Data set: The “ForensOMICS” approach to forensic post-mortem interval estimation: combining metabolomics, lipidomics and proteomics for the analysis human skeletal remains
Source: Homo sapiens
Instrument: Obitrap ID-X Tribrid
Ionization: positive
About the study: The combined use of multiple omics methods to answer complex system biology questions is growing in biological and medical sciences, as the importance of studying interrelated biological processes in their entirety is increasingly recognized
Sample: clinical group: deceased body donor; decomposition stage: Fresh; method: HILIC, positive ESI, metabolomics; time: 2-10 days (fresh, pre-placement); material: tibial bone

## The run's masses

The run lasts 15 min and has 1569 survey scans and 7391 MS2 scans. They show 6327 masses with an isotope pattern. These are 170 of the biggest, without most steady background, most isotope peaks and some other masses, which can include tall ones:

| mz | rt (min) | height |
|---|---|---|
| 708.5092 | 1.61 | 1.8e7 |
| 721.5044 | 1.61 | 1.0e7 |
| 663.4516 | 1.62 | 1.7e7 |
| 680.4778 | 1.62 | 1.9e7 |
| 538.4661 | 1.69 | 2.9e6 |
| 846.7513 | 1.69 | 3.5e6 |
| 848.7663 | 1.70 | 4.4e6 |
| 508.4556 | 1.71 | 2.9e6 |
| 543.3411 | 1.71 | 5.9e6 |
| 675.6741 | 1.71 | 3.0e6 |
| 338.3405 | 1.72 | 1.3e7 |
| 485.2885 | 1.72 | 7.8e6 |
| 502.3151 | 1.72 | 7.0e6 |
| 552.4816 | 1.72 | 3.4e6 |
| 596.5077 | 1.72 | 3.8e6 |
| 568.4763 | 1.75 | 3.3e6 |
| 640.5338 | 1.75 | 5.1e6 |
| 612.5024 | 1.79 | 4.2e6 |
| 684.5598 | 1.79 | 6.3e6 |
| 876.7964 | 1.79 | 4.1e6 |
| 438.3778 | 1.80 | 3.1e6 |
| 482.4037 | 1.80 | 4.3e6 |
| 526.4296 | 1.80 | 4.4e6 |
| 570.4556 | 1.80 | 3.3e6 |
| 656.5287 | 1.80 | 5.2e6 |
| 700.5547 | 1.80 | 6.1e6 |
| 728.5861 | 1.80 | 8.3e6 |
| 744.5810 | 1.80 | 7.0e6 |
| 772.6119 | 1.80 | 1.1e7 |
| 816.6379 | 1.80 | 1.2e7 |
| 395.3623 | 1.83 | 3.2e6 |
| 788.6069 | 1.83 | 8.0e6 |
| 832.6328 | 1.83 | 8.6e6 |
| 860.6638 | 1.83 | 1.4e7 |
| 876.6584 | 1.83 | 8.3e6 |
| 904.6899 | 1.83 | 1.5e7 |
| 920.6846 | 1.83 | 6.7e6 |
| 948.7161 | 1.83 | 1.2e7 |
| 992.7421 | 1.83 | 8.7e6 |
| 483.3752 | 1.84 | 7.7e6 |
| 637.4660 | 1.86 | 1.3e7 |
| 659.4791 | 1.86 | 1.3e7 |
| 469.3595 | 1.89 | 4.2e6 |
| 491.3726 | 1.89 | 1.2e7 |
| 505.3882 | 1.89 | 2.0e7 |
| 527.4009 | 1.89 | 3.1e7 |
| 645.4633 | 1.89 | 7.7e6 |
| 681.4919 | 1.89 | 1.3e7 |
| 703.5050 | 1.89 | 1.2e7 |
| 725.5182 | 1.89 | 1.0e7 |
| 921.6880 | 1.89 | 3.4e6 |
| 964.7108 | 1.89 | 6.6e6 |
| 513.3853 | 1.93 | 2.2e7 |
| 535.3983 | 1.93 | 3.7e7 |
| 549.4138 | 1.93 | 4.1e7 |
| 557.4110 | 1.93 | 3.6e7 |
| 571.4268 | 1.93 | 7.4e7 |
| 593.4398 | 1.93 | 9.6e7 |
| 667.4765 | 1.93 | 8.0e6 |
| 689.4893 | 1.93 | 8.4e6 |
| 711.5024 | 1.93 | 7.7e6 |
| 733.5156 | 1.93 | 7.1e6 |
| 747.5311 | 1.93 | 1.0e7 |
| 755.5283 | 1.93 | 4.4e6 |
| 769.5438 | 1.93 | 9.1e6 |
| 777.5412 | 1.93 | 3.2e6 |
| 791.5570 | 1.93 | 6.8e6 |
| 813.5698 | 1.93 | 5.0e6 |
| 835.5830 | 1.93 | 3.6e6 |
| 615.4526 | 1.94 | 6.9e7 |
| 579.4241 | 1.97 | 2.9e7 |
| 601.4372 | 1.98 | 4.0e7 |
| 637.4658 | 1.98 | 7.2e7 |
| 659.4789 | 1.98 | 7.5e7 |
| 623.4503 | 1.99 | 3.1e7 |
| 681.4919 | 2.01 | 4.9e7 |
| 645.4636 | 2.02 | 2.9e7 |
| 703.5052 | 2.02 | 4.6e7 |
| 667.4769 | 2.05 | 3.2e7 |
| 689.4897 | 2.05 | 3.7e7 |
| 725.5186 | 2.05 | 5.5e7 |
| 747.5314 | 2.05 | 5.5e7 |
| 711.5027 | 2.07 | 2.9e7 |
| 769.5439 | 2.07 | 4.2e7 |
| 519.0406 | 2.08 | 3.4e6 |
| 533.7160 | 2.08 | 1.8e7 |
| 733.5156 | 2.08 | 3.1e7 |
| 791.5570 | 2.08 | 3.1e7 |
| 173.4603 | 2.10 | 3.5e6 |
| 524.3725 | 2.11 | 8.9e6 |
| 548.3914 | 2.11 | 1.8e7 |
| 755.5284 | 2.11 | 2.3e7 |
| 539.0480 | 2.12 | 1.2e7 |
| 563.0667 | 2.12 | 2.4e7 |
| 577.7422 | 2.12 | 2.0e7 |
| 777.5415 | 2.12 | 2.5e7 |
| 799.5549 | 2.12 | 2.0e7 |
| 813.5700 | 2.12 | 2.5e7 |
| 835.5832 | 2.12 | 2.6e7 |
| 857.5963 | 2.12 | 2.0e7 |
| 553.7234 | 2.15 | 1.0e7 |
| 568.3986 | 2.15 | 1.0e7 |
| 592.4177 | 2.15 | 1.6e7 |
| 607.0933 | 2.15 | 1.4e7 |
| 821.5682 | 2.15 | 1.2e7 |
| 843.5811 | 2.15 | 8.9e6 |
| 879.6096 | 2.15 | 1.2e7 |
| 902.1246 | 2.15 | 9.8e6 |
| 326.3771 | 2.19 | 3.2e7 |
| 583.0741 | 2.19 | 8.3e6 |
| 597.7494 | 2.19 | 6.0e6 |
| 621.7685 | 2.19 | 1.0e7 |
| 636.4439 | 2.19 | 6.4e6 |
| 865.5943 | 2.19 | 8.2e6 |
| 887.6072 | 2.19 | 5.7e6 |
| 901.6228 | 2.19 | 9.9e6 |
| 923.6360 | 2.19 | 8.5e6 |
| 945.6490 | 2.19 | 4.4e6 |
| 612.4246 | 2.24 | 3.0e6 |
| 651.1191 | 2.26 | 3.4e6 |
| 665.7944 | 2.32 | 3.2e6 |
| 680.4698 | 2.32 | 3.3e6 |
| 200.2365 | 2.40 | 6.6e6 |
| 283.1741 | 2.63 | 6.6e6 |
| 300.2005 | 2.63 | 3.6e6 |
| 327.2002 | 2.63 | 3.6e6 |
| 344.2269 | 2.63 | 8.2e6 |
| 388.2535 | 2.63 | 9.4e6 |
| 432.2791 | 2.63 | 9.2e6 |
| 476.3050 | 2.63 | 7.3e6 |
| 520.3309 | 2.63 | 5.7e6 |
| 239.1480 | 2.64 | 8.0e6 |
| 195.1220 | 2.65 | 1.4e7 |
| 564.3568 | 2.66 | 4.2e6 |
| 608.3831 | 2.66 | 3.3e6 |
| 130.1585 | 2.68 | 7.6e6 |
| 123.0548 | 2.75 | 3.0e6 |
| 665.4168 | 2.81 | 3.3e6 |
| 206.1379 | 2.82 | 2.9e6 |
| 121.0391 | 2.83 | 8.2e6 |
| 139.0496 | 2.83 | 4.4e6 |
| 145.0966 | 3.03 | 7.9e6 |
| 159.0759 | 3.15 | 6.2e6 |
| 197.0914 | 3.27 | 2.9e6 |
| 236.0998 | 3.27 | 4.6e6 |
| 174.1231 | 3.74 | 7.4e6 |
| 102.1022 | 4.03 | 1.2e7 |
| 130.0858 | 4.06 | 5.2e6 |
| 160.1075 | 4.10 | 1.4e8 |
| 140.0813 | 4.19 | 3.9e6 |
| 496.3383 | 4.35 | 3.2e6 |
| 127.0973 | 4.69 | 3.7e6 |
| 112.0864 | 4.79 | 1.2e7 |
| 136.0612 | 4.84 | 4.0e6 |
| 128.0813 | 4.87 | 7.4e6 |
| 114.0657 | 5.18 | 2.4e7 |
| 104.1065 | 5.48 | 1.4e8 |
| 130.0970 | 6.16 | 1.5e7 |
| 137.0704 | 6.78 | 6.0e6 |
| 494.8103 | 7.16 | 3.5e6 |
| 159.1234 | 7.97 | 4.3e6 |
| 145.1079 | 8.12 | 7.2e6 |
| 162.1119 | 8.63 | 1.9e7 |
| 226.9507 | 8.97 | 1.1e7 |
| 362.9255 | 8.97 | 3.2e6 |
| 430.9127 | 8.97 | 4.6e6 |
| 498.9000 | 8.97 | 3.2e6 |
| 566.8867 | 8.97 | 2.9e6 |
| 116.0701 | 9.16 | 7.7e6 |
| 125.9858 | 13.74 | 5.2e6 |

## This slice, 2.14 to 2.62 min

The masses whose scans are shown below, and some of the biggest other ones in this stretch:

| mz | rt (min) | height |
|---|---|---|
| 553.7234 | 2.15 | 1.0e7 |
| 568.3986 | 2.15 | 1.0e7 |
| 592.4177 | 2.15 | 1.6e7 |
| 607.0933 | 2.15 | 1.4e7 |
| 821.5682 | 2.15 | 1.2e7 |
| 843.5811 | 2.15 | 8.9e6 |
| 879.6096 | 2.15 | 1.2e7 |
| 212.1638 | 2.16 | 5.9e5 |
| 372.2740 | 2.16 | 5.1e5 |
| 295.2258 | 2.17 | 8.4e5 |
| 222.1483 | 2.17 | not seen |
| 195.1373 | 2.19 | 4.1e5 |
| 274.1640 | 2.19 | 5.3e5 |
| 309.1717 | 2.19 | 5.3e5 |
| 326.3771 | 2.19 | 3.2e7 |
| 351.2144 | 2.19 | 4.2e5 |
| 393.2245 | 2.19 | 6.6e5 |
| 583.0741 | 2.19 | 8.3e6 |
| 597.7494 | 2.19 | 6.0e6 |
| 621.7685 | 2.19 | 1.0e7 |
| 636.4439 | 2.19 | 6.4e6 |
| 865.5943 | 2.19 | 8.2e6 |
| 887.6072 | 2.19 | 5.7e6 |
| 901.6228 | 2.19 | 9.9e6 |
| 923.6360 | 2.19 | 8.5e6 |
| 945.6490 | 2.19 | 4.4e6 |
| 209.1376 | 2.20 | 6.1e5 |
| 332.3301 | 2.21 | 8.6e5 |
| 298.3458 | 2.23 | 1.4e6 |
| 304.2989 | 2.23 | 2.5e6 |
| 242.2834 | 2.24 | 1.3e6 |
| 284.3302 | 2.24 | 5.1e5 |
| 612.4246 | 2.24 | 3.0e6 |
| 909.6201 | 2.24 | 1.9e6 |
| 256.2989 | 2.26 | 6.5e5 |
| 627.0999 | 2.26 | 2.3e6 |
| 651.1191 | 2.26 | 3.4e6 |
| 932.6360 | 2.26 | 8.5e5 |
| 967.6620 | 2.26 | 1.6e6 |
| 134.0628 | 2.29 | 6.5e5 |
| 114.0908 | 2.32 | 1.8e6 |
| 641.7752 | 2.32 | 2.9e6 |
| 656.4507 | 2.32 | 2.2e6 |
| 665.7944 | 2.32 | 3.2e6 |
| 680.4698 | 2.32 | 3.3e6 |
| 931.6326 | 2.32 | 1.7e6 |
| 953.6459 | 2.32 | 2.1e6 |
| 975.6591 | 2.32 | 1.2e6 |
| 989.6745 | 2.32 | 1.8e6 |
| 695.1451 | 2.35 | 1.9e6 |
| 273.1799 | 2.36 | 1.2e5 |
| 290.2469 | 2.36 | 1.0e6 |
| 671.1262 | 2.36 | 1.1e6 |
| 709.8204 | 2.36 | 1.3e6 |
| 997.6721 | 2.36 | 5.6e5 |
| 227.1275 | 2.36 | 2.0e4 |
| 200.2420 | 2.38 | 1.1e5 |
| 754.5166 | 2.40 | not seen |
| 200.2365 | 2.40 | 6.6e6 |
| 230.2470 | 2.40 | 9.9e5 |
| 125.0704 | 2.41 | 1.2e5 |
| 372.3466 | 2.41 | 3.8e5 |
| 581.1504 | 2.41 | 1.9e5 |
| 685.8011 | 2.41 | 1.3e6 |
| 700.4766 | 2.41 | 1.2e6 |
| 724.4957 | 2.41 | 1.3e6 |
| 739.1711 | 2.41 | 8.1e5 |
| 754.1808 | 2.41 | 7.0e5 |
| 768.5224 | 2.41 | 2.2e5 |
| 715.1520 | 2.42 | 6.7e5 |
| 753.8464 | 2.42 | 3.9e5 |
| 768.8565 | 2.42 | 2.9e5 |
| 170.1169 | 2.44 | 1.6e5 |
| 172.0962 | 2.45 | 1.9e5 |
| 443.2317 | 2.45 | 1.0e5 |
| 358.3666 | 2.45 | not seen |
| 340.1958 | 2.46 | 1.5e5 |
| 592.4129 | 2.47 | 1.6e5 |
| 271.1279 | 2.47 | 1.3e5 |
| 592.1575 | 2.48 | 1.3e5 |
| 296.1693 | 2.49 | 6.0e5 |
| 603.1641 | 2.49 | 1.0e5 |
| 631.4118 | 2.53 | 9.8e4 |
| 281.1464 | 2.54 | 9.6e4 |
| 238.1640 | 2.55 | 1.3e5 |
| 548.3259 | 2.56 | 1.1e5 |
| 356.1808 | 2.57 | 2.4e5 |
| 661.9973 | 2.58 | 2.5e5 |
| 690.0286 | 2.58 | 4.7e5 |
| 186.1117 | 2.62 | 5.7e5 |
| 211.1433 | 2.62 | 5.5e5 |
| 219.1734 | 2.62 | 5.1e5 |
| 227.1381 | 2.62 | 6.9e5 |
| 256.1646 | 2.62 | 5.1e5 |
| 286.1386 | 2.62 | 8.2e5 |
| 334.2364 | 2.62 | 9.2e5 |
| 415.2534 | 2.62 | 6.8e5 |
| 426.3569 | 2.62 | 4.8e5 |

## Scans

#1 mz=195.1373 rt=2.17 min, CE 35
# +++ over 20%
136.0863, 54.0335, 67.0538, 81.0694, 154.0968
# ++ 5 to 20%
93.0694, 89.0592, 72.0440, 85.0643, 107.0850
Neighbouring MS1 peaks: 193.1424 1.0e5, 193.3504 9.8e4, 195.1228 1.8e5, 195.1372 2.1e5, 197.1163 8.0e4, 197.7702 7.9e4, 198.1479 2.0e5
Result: Likely formula C12H18O2 ([M+H]+, ion C12H19O2+). Much of the strong signal is not assigned to this ion.

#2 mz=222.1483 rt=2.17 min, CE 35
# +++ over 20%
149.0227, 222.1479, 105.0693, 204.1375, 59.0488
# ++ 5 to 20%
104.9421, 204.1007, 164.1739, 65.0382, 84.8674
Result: Tentative composition C13H20NO2+.

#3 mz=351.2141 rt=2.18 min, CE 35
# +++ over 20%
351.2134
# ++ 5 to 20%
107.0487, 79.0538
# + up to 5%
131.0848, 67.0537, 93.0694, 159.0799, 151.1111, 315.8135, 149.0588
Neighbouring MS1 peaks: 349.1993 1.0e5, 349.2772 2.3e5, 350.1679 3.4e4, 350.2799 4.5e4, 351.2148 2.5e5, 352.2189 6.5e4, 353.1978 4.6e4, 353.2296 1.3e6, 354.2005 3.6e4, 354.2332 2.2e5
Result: Ion formula C20H31O5+; adduct and structure open. This scan alone may not settle the call.
Fragment ions: 67.0537: C5H7+; 79.0538: C6H7+; 93.0694: C7H9+; 107.0487: C7H7O+; 131.0848: C10H11+; 149.0588: C9H9O2+; 151.1111: C10H15O+; 159.0799: C11H11O+; 351.2134: C20H31O5+ (precursor)

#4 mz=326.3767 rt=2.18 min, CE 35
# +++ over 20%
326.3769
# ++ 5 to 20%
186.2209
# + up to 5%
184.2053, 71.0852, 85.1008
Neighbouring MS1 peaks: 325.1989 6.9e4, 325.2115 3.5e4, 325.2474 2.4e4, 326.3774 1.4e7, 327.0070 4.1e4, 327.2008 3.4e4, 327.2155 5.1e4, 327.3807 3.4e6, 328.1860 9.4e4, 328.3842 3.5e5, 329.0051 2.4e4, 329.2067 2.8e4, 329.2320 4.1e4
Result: [M]+ of C22H48N; a weak lead is Didecyl-dimethylammonium, CCCCCCCCCC[N+](C)(C)CCCCCCCCCC or something close to it.
Fragment ions: 71.0852: C5H11+; 85.1008: C6H13+; 184.2053: C12H26N+; 186.2209: C12H28N+; 326.3769: C22H48N+ (precursor)

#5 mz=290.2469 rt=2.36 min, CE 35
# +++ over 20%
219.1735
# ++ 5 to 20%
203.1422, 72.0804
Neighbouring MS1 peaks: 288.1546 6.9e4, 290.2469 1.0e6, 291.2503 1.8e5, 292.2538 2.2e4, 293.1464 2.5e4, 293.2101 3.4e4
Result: Ion formula C19H32NO+; adduct and structure open.
Fragment ions: 72.0804: C4H10N+; 203.1422: C14H19O+ loss of C5H13N; 219.1735: C15H23O+ loss of C4H9N

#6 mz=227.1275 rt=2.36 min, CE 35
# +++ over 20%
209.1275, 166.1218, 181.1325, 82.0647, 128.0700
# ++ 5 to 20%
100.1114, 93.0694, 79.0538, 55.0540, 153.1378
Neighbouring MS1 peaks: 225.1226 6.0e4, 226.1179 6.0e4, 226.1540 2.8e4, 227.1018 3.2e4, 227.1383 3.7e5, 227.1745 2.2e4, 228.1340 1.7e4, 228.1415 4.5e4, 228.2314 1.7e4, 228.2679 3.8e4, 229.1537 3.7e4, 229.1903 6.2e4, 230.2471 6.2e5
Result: Tentative composition C12H19O4+. This scan alone may not settle the call. Much of the strong signal is not assigned to this ion. The spectrum may be mixed.

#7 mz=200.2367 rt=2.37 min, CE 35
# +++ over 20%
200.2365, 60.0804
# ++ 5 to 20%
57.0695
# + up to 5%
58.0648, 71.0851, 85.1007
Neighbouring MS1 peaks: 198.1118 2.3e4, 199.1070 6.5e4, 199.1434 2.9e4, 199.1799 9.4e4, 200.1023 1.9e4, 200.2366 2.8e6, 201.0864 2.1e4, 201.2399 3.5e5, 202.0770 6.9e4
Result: Ion formula C13H30N+; adduct and structure open. Likely class: Organonitrogen compounds.
Fragment ions: 57.0695: C4H9+; 58.0648: C3H8N+; 60.0804: C3H10N+; 71.0851: C5H11+; 85.1007: C6H13+; 200.2365: C13H30N+ (precursor)

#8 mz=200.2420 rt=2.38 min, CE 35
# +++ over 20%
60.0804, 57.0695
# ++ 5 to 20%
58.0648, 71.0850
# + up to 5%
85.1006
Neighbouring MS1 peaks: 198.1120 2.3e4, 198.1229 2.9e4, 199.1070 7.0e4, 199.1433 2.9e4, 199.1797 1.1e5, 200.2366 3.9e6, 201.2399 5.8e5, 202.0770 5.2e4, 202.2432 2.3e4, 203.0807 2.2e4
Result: Not annotated. The spectrum may be mixed.

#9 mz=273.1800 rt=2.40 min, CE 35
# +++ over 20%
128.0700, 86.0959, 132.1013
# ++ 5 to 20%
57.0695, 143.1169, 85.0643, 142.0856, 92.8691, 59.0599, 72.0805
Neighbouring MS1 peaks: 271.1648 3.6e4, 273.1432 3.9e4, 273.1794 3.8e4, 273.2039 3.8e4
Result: Likely formula C13H24N2O4 ([M+H]+, ion C13H25N2O4+). Likely class: Carboxylic acids and derivatives.
Fragment ions: 57.0695: C4H9+; 59.0599: C2H7N2+; 72.0805: C4H10N+; 85.0643: C5H9O+; 86.0959: C5H12N+; 128.0700: C6H10NO2+; 132.1013: C6H14NO2+; 142.0856: C7H12NO2+; 143.1169: C7H15N2O+

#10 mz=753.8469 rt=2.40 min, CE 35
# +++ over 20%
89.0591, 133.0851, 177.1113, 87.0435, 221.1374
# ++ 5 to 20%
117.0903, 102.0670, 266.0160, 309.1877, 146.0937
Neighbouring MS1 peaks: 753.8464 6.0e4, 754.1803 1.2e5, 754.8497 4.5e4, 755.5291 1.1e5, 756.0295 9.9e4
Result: No annotation. The spectrum may be mixed.

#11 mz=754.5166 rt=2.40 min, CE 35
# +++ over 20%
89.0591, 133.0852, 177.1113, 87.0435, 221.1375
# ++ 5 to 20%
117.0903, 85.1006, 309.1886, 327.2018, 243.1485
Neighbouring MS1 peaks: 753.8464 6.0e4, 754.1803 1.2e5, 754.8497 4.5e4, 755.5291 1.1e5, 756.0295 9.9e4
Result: Not annotated.

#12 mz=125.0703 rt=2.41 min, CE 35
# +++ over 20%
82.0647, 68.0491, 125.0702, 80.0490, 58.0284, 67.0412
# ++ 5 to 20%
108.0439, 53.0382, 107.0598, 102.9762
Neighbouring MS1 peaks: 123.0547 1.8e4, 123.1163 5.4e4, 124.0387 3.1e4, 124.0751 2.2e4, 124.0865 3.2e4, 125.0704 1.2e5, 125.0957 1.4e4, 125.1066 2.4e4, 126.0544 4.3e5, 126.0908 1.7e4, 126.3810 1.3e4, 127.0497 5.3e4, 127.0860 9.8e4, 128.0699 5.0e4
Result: Likely formula C6H8N2O ([M+H]+, ion C6H9N2O+).
Possible structures (probability): 6-methyl-1,6-diazabicyclo[3.2.0]hept-2-en-7-one, CN1C(=O)N2C=CCC12 as [M+H]+ 0.13; 3,4-dimethyl-1H-pyrimidin-3-ium-2-one, Cc1cc[nH]c(=O)[n+]1C as [M+H]+ 0.08; 1-methyl-4-methylidenepyrimidin-2-one, C=C1C=CN(C)C(=O)N1 as [M+H]+ 0.06; 4,6-dimethyl-1H-pyrimidin-2-one, Cc1cc(C)[nH]c(=O)n1 as [M+H]+ 0.04; not listed 0.69
Fragment ions: 53.0382: C4H5+ loss of C2H4N2O; 58.0284: C2H4NO+ loss of C4H5N; 68.0491: C4H6N+ loss of C2H3NO; 80.0490: C5H6N+ loss of CH3NO; 82.0647: C5H8N+ loss of HNCO; 107.0598: C6H7N2+ loss of H2O; 108.0439: C6H6NO+ loss of NH3; 125.0702: C6H9N2O+ (precursor)

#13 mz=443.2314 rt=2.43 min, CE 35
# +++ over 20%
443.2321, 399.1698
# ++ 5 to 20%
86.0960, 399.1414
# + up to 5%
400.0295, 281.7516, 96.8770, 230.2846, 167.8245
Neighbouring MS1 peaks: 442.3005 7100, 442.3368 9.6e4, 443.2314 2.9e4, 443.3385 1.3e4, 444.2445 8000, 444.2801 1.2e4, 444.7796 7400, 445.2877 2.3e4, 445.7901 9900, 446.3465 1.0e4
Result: Ion formula C28H31N2O3+; adduct and structure open.

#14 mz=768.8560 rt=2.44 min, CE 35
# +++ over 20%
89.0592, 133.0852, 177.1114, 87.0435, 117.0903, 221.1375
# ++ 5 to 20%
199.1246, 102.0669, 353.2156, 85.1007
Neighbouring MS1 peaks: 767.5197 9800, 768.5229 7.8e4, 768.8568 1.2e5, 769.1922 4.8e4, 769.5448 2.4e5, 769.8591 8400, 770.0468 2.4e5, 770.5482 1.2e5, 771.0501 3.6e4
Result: Unassigned. The spectrum may be mixed.

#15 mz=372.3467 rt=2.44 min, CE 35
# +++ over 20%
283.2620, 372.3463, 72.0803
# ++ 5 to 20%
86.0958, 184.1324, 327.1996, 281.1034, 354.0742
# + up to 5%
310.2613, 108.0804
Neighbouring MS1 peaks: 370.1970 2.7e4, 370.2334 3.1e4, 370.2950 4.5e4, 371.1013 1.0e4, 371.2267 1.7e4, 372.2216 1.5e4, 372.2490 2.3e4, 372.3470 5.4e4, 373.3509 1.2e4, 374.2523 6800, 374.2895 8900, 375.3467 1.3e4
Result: Likely 2-hexadecanoyloxyethyl-(2-hydroxyethyl)-dimethylazanium, CCCCCCCCCCCCCCCC(=O)OCC[N+](C)(C)CCO or a close isomer (C22H46NO3, [M]+).
Fragment ions: 72.0803: C4H10N+; 86.0958: C5H12N+; 108.0804: C7H10N+; 184.1324: C10H18NO2+; 283.2620: C18H35O2+ loss of C4H11NO; 372.3463: C22H46NO3+ (precursor)

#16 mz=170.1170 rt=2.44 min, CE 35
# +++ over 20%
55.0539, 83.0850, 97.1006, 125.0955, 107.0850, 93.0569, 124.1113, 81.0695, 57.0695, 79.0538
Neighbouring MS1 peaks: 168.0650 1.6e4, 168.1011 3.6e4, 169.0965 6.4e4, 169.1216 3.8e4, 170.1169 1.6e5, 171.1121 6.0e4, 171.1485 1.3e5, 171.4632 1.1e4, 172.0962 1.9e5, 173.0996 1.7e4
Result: Ion formula C9H16NO2+; adduct and structure open.
Fragment ions: 55.0539: C4H7+; 57.0695: C4H9+; 79.0538: C6H7+ loss of C3H9NO2; 81.0695: C6H9+ loss of C3H7NO2; 83.0850: C6H11+ loss of C3H5NO2; 93.0569: C6H7N+•; 97.1006: C7H13+ loss of C2H3NO2; 107.0850: C8H11+ loss of CH5NO2; 124.1113: C8H14N+ loss of CH2O2; 125.0955: C8H13O+ loss of CH3NO

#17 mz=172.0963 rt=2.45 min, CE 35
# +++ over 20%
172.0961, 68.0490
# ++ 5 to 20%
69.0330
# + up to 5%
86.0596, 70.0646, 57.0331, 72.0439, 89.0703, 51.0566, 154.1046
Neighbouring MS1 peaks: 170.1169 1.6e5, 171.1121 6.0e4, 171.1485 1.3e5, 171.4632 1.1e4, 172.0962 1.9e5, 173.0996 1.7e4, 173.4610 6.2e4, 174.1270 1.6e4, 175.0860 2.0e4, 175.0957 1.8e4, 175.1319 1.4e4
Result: Ion formula C8H14NO3+; adduct and structure open.
Fragment ions: 57.0331: C3H5O+; 68.0490: C4H6N+; 69.0330: C4H5O+; 70.0646: C4H8N+; 72.0439: C3H6NO+; 86.0596: C4H8NO+ loss of C4H6O2; 172.0961: C8H14NO3+ (precursor)

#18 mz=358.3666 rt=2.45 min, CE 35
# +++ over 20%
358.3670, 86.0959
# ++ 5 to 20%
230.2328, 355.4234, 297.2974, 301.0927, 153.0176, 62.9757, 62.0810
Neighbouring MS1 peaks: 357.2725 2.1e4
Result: Likely formula C22H47NO2 ([M+H]+, ion C22H48NO2+).

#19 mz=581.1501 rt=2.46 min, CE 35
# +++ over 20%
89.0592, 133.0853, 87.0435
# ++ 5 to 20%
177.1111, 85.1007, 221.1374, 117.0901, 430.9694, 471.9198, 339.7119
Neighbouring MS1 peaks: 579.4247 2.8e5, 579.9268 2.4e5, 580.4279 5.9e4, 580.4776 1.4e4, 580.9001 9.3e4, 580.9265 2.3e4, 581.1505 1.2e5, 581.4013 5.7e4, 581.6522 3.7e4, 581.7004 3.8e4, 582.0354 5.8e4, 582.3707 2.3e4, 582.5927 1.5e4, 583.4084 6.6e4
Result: Candidate ion formulas, none certain: C30H26N2NaO9+, score 0.16. The spectrum may be mixed.

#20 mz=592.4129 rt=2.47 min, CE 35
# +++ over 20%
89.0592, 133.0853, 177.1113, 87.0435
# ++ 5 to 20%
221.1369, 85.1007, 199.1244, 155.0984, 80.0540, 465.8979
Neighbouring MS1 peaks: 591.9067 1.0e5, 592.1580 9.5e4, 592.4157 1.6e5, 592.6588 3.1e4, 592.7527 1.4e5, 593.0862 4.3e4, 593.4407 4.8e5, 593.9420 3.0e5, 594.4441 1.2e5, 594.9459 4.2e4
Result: No confident match or formula. The spectrum may be mixed.

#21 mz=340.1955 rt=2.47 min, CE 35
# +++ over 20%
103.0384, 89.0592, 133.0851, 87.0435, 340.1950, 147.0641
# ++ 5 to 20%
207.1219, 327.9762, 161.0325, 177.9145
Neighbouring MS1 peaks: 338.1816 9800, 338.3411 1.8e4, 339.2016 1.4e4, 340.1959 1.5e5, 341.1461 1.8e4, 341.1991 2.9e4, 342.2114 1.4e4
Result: Tentatively 1,4,7,10,13,16,19-heptaoxacyclohenicosan-2-one, O=C1COCCOCCOCCOCCOCCOCCO1 (C14H26O8, [M+NH4]+).
Possible structures for C14H26O8 [M+NH4]+ (probability): 1,4,7,10,13,16,19-heptaoxacyclohenicosan-2-one, O=C1COCCOCCOCCOCCOCCOCCO1 0.59; not listed 0.41
Fragment ions: 87.0435: C4H7O2+; 89.0592: C4H9O2+; 103.0384: C4H7O3+; 133.0851: C6H13O3+; 147.0641: C6H11O4+; 207.1219: C9H19O5+; 340.1950: C14H30NO8+ (precursor)

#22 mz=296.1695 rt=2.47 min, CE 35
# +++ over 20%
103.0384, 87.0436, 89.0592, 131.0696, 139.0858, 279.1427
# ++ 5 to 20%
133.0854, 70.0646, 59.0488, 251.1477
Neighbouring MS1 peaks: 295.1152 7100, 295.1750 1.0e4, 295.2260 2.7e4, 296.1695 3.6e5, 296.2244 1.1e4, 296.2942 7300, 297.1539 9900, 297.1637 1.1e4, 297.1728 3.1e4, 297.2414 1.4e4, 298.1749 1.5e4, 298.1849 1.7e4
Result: Ion formula C12H26NO7+; adduct and structure open.
Fragment ions: 59.0488: C3H7O+; 87.0436: C4H7O2+; 89.0592: C4H9O2+; 103.0384: C4H7O3+; 131.0696: C6H11O3+; 133.0854: C6H13O3+; 251.1477: C11H23O6+ loss of CH3NO; 279.1427: C12H23O7+ loss of NH3

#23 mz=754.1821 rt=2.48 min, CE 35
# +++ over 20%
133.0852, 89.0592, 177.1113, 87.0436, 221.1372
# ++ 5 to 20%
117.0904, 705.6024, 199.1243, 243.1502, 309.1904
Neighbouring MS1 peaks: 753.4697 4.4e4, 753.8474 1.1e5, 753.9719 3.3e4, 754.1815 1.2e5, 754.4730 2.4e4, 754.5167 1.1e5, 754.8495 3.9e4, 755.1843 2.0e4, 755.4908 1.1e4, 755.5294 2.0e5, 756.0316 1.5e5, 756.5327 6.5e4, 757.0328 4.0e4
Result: No annotation. The spectrum may be mixed.

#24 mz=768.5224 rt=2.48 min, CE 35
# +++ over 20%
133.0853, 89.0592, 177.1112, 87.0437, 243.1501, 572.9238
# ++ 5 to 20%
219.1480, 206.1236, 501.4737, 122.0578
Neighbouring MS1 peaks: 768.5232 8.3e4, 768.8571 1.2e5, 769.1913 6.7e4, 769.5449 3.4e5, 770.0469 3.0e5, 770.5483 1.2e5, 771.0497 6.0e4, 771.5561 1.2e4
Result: Not annotated. The spectrum may be mixed.

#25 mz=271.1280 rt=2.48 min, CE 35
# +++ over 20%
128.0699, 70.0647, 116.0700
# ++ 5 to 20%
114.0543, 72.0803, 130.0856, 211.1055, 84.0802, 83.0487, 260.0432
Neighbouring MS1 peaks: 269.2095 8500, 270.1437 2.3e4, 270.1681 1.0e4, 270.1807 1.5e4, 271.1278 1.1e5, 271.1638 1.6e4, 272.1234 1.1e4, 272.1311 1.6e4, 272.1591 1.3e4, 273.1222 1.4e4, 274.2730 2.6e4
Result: Likely formula C12H18N2O5 ([M+H]+, ion C12H19N2O5+). Likely class: Carboxylic acids and derivatives.
Possible structures for C12H18N2O5 [M+H]+ (probability): COC(=O)C1CCCN1C(=O)N1CCCC1C(=O)O 0.13; not listed 0.87
Fragment ions: 70.0647: C4H8N+; 72.0803: C4H10N+; 83.0487: C5H7O+; 84.0802: C5H10N+; 114.0543: C5H8NO2+; 116.0700: C5H10NO2+; 128.0699: C6H10NO2+; 130.0856: C6H12NO2+

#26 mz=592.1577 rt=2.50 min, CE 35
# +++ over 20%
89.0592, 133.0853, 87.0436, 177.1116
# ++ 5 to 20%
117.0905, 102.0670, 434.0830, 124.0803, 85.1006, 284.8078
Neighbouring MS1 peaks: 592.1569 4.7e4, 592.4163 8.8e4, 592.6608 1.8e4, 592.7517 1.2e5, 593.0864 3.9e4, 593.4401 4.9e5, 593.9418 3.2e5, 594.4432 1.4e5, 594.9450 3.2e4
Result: Unassigned. The spectrum may be mixed.

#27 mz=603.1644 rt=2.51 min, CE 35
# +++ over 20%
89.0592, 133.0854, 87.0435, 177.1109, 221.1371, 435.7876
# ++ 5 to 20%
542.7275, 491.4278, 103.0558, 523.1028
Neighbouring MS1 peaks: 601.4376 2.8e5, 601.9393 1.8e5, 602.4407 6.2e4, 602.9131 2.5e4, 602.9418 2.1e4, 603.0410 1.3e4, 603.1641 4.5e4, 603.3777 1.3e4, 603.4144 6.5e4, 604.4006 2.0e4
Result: Candidate ion formulas, none certain: C24H31N2O16+, score 0.25. The spectrum may be mixed.

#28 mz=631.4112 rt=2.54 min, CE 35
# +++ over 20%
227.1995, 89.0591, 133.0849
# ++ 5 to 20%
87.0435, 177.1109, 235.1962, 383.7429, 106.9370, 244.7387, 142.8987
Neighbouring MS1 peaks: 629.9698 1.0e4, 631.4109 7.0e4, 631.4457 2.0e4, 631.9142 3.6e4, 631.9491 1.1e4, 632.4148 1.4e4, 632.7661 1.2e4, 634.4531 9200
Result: Unassigned.

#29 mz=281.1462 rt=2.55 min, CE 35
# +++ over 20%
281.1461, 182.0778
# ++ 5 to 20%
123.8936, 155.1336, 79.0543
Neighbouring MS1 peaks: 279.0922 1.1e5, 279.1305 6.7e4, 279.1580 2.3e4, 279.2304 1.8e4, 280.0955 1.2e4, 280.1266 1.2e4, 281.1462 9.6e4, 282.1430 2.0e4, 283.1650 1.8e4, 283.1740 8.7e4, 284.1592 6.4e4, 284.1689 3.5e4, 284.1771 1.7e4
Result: Tentative composition C12H22N2NaO4+.
Fragment ions: 79.0543: C6H7+; 182.0778: C7H13NNaO3+ loss of C5H9NO; 281.1461: C12H22N2NaO4+ (precursor)

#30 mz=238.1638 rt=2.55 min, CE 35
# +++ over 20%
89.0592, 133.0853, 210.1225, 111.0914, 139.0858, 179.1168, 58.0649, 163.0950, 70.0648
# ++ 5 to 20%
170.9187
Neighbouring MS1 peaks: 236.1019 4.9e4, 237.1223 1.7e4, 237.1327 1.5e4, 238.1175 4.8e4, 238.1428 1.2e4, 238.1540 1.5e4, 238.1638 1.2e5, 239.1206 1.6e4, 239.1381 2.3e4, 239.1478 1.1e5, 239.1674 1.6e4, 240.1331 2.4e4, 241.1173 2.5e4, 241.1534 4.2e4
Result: Ion formula C10H24NO5+; adduct and structure open. Likely class: Organooxygen compounds. This scan alone may not settle the call.
Fragment ions: 89.0592: C4H9O2+; 133.0853: C6H13O3+; 163.0950: C7H15O4+ loss of C3H9NO

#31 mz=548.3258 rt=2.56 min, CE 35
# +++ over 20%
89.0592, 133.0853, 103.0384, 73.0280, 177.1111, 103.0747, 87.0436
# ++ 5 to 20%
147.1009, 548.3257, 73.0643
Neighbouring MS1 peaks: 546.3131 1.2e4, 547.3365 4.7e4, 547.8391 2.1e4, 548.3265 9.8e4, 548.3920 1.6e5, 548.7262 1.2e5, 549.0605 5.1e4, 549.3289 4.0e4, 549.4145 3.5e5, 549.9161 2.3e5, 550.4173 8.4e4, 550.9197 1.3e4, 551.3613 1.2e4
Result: Likely formula C23H46O13 ([M+NH4]+, ion C23H50NO13+). The spectrum may be mixed.
Possible structures for C23H46O13 [M+NH4]+ (probability): O=C(O)CCOCCOCCOCCOCCOCCOCCOCCOCCOCCOCCO 0.24; COC(=O)COCCOCCOCCOCCOCCOCCOCCOCCOCCOCCO 0.19; not listed 0.57
Fragment ions: 73.0280: C3H5O2+; 73.0643: C4H9O+; 87.0436: C4H7O2+; 89.0592: C4H9O2+; 103.0384: C4H7O3+; 103.0747: C5H11O2+; 133.0853: C6H13O3+; 147.1009: C7H15O3+; 177.1111: C8H17O4+; 548.3257: C23H50NO13+ (precursor)

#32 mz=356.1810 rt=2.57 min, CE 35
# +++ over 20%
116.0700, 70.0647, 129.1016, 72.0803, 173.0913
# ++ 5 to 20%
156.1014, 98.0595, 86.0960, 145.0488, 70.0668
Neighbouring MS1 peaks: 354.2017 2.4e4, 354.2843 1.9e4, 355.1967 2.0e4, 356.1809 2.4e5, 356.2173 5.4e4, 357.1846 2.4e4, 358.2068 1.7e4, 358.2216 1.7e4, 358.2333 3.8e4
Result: Tentative composition C16H26N3O6+.
Fragment ions: 70.0647: C4H8N+; 72.0803: C4H10N+; 86.0960: C5H12N+; 98.0595: C5H8NO+; 116.0700: C5H10NO2+; 129.1016: C6H13N2O+; 145.0488: C6H9O4+; 156.1014: C8H14NO2+; 173.0913: C7H13N2O3+

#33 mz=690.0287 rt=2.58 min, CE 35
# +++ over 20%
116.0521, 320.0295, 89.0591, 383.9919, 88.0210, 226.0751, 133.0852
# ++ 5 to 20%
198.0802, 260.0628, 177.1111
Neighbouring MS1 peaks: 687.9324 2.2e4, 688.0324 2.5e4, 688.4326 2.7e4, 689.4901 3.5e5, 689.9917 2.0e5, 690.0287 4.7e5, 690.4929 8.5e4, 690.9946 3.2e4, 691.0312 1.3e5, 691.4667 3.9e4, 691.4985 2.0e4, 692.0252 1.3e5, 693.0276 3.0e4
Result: Not annotated. The spectrum may be mixed.

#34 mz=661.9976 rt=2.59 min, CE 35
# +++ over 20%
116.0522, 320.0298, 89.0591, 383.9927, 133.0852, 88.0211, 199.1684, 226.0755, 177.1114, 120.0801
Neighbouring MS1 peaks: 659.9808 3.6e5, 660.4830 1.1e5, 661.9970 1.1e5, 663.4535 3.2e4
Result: Unknown.

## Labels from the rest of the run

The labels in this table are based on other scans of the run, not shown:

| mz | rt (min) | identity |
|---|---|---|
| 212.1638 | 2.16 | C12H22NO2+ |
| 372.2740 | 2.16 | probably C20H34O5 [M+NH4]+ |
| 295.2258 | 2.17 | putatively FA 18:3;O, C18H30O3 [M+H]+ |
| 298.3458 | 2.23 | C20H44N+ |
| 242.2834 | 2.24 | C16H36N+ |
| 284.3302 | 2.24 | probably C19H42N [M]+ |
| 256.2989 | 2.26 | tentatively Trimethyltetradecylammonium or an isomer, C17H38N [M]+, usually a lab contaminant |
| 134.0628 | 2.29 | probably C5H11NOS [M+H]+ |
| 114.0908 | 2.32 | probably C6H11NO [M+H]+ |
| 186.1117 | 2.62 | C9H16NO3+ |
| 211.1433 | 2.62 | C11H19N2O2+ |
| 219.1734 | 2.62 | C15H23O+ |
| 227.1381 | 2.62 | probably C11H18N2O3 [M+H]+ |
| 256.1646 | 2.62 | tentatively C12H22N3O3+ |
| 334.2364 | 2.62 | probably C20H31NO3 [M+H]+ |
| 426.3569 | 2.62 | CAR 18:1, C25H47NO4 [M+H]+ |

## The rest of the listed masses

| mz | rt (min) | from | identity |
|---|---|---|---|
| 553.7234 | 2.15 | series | probably an ethoxylated polymer, in a series with steps of C2H4O |
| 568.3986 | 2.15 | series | probably an ethoxylated polymer, in a series with steps of C2H4O |
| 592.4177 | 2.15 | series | probably an ethoxylated polymer, in a series with steps of C2H4O |
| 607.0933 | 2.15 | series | probably an ethoxylated polymer, in a series with steps of C2H4O |
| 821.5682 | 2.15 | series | probably an ethoxylated polymer, in a series with steps of C2H4O |
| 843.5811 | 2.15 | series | probably an ethoxylated polymer, in a series with steps of C2H4O |
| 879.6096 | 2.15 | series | probably an ethoxylated polymer, in a series with steps of C2H4O |
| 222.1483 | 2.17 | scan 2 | tentatively C13H20NO2+ (not in the survey scan, so doubtful) |
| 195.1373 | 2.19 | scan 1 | probably C12H18O2 [M+H]+ (the spectrum may be mixed) |
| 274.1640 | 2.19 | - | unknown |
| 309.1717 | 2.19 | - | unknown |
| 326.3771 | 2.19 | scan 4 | tentatively Didecyl-dimethylammonium or an isomer, C22H48N [M]+, usually a lab contaminant |
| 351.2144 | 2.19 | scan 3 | probably C20H31O5+ |
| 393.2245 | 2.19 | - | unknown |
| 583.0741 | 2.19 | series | probably an ethoxylated polymer, in a series with steps of C2H4O |
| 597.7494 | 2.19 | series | probably an ethoxylated polymer, in a series with steps of C2H4O |
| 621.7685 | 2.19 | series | probably an ethoxylated polymer, in a series with steps of C2H4O |
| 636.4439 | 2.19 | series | probably an ethoxylated polymer, in a series with steps of C2H4O |
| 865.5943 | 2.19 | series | probably an ethoxylated polymer, in a series with steps of C2H4O |
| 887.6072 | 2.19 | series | probably an ethoxylated polymer, in a series with steps of C2H4O |
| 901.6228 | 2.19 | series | probably an ethoxylated polymer, in a series with steps of C2H4O |
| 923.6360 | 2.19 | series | probably an ethoxylated polymer, in a series with steps of C2H4O |
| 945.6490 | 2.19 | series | probably an ethoxylated polymer, in a series with steps of C2H4O |
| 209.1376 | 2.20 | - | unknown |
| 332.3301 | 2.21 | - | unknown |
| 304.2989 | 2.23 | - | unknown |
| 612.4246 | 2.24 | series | probably an ethoxylated polymer, in a series with steps of C2H4O |
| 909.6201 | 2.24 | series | probably an ethoxylated polymer, in a series with steps of C2H4O |
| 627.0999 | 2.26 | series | probably an ethoxylated polymer, in a series with steps of C2H4O |
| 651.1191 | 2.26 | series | probably an ethoxylated polymer, in a series with steps of C2H4O |
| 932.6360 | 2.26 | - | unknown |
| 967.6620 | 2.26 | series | probably an ethoxylated polymer, in a series with steps of C2H4O |
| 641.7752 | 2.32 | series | probably an ethoxylated polymer, in a series with steps of C2H4O |
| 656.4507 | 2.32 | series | probably an ethoxylated polymer, in a series with steps of C2H4O |
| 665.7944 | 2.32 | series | probably an ethoxylated polymer, in a series with steps of C2H4O |
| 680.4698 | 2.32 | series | probably an ethoxylated polymer, in a series with steps of C2H4O |
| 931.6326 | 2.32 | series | probably an ethoxylated polymer, in a series with steps of C2H4O |
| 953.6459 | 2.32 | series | probably an ethoxylated polymer, in a series with steps of C2H4O |
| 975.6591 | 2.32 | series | probably an ethoxylated polymer, in a series with steps of C2H4O |
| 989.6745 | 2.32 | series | probably an ethoxylated polymer, in a series with steps of C2H4O |
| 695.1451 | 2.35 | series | probably an ethoxylated polymer, in a series with steps of C2H4O |
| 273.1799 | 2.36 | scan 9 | probably C13H24N2O4 [M+H]+ |
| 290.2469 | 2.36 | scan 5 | C19H32NO+ |
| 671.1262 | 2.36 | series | probably an ethoxylated polymer, in a series with steps of C2H4O |
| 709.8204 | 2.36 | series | probably an ethoxylated polymer, in a series with steps of C2H4O |
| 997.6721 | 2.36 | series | probably an ethoxylated polymer, in a series with steps of C2H4O |
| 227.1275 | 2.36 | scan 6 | tentatively C12H19O4+ (the spectrum may be mixed) |
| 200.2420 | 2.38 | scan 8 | unknown |
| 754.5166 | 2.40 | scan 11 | unknown |
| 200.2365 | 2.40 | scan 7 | C13H30N+ |
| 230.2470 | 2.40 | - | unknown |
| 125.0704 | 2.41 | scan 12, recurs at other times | probably C6H8N2O [M+H]+ (perhaps background, or a peak's tail) |
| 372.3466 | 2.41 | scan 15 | likely 2-hexadecanoyloxyethyl-(2-hydroxyethyl)-dimethylazanium or an isomer, C22H46NO3 [M]+ |
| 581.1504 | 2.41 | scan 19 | unknown |
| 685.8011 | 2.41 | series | probably an ethoxylated polymer, in a series with steps of C2H4O |
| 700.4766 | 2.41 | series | probably an ethoxylated polymer, in a series with steps of C2H4O |
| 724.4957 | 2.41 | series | probably an ethoxylated polymer, in a series with steps of C2H4O |
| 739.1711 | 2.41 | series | probably an ethoxylated polymer, in a series with steps of C2H4O |
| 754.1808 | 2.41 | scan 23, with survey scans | probably an isotope peak of 753.8464 |
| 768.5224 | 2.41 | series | probably an ethoxylated polymer, in a series with steps of C2H4O |
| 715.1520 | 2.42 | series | probably an ethoxylated polymer, in a series with steps of C2H4O |
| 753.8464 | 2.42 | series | probably an ethoxylated polymer, in a series with steps of C2H4O |
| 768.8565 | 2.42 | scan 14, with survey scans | probably an isotope peak of 768.5224 |
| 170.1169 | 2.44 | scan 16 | C9H16NO2+ |
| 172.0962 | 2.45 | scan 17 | C8H14NO3+ |
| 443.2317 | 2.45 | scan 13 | probably C28H31N2O3+ |
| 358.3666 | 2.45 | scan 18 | probably C22H47NO2 [M+H]+ (not in the survey scan, so doubtful) |
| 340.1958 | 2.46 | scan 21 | tentatively 1,4,7,10,13,16,19-heptaoxacyclohenicosan-2-one, C14H26O8 [M+NH4]+, usually a lab contaminant |
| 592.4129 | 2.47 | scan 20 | unknown |
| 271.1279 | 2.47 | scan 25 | probably C12H18N2O5 [M+H]+ |
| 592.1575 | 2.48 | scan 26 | unknown |
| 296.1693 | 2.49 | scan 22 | C12H26NO7+ |
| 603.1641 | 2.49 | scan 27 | unknown |
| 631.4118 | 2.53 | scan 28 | unknown |
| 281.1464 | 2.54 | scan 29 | tentatively C12H22N2NaO4+ |
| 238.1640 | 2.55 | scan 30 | probably C10H24NO5+ |
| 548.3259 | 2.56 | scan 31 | probably C23H46O13 [M+NH4]+ (the spectrum may be mixed) |
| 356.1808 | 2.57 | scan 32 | tentatively C16H26N3O6+ |
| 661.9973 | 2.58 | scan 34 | unknown |
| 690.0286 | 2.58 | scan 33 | unknown |
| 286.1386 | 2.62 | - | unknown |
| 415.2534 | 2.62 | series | probably an ethoxylated polymer, in a series with steps of C2H4O |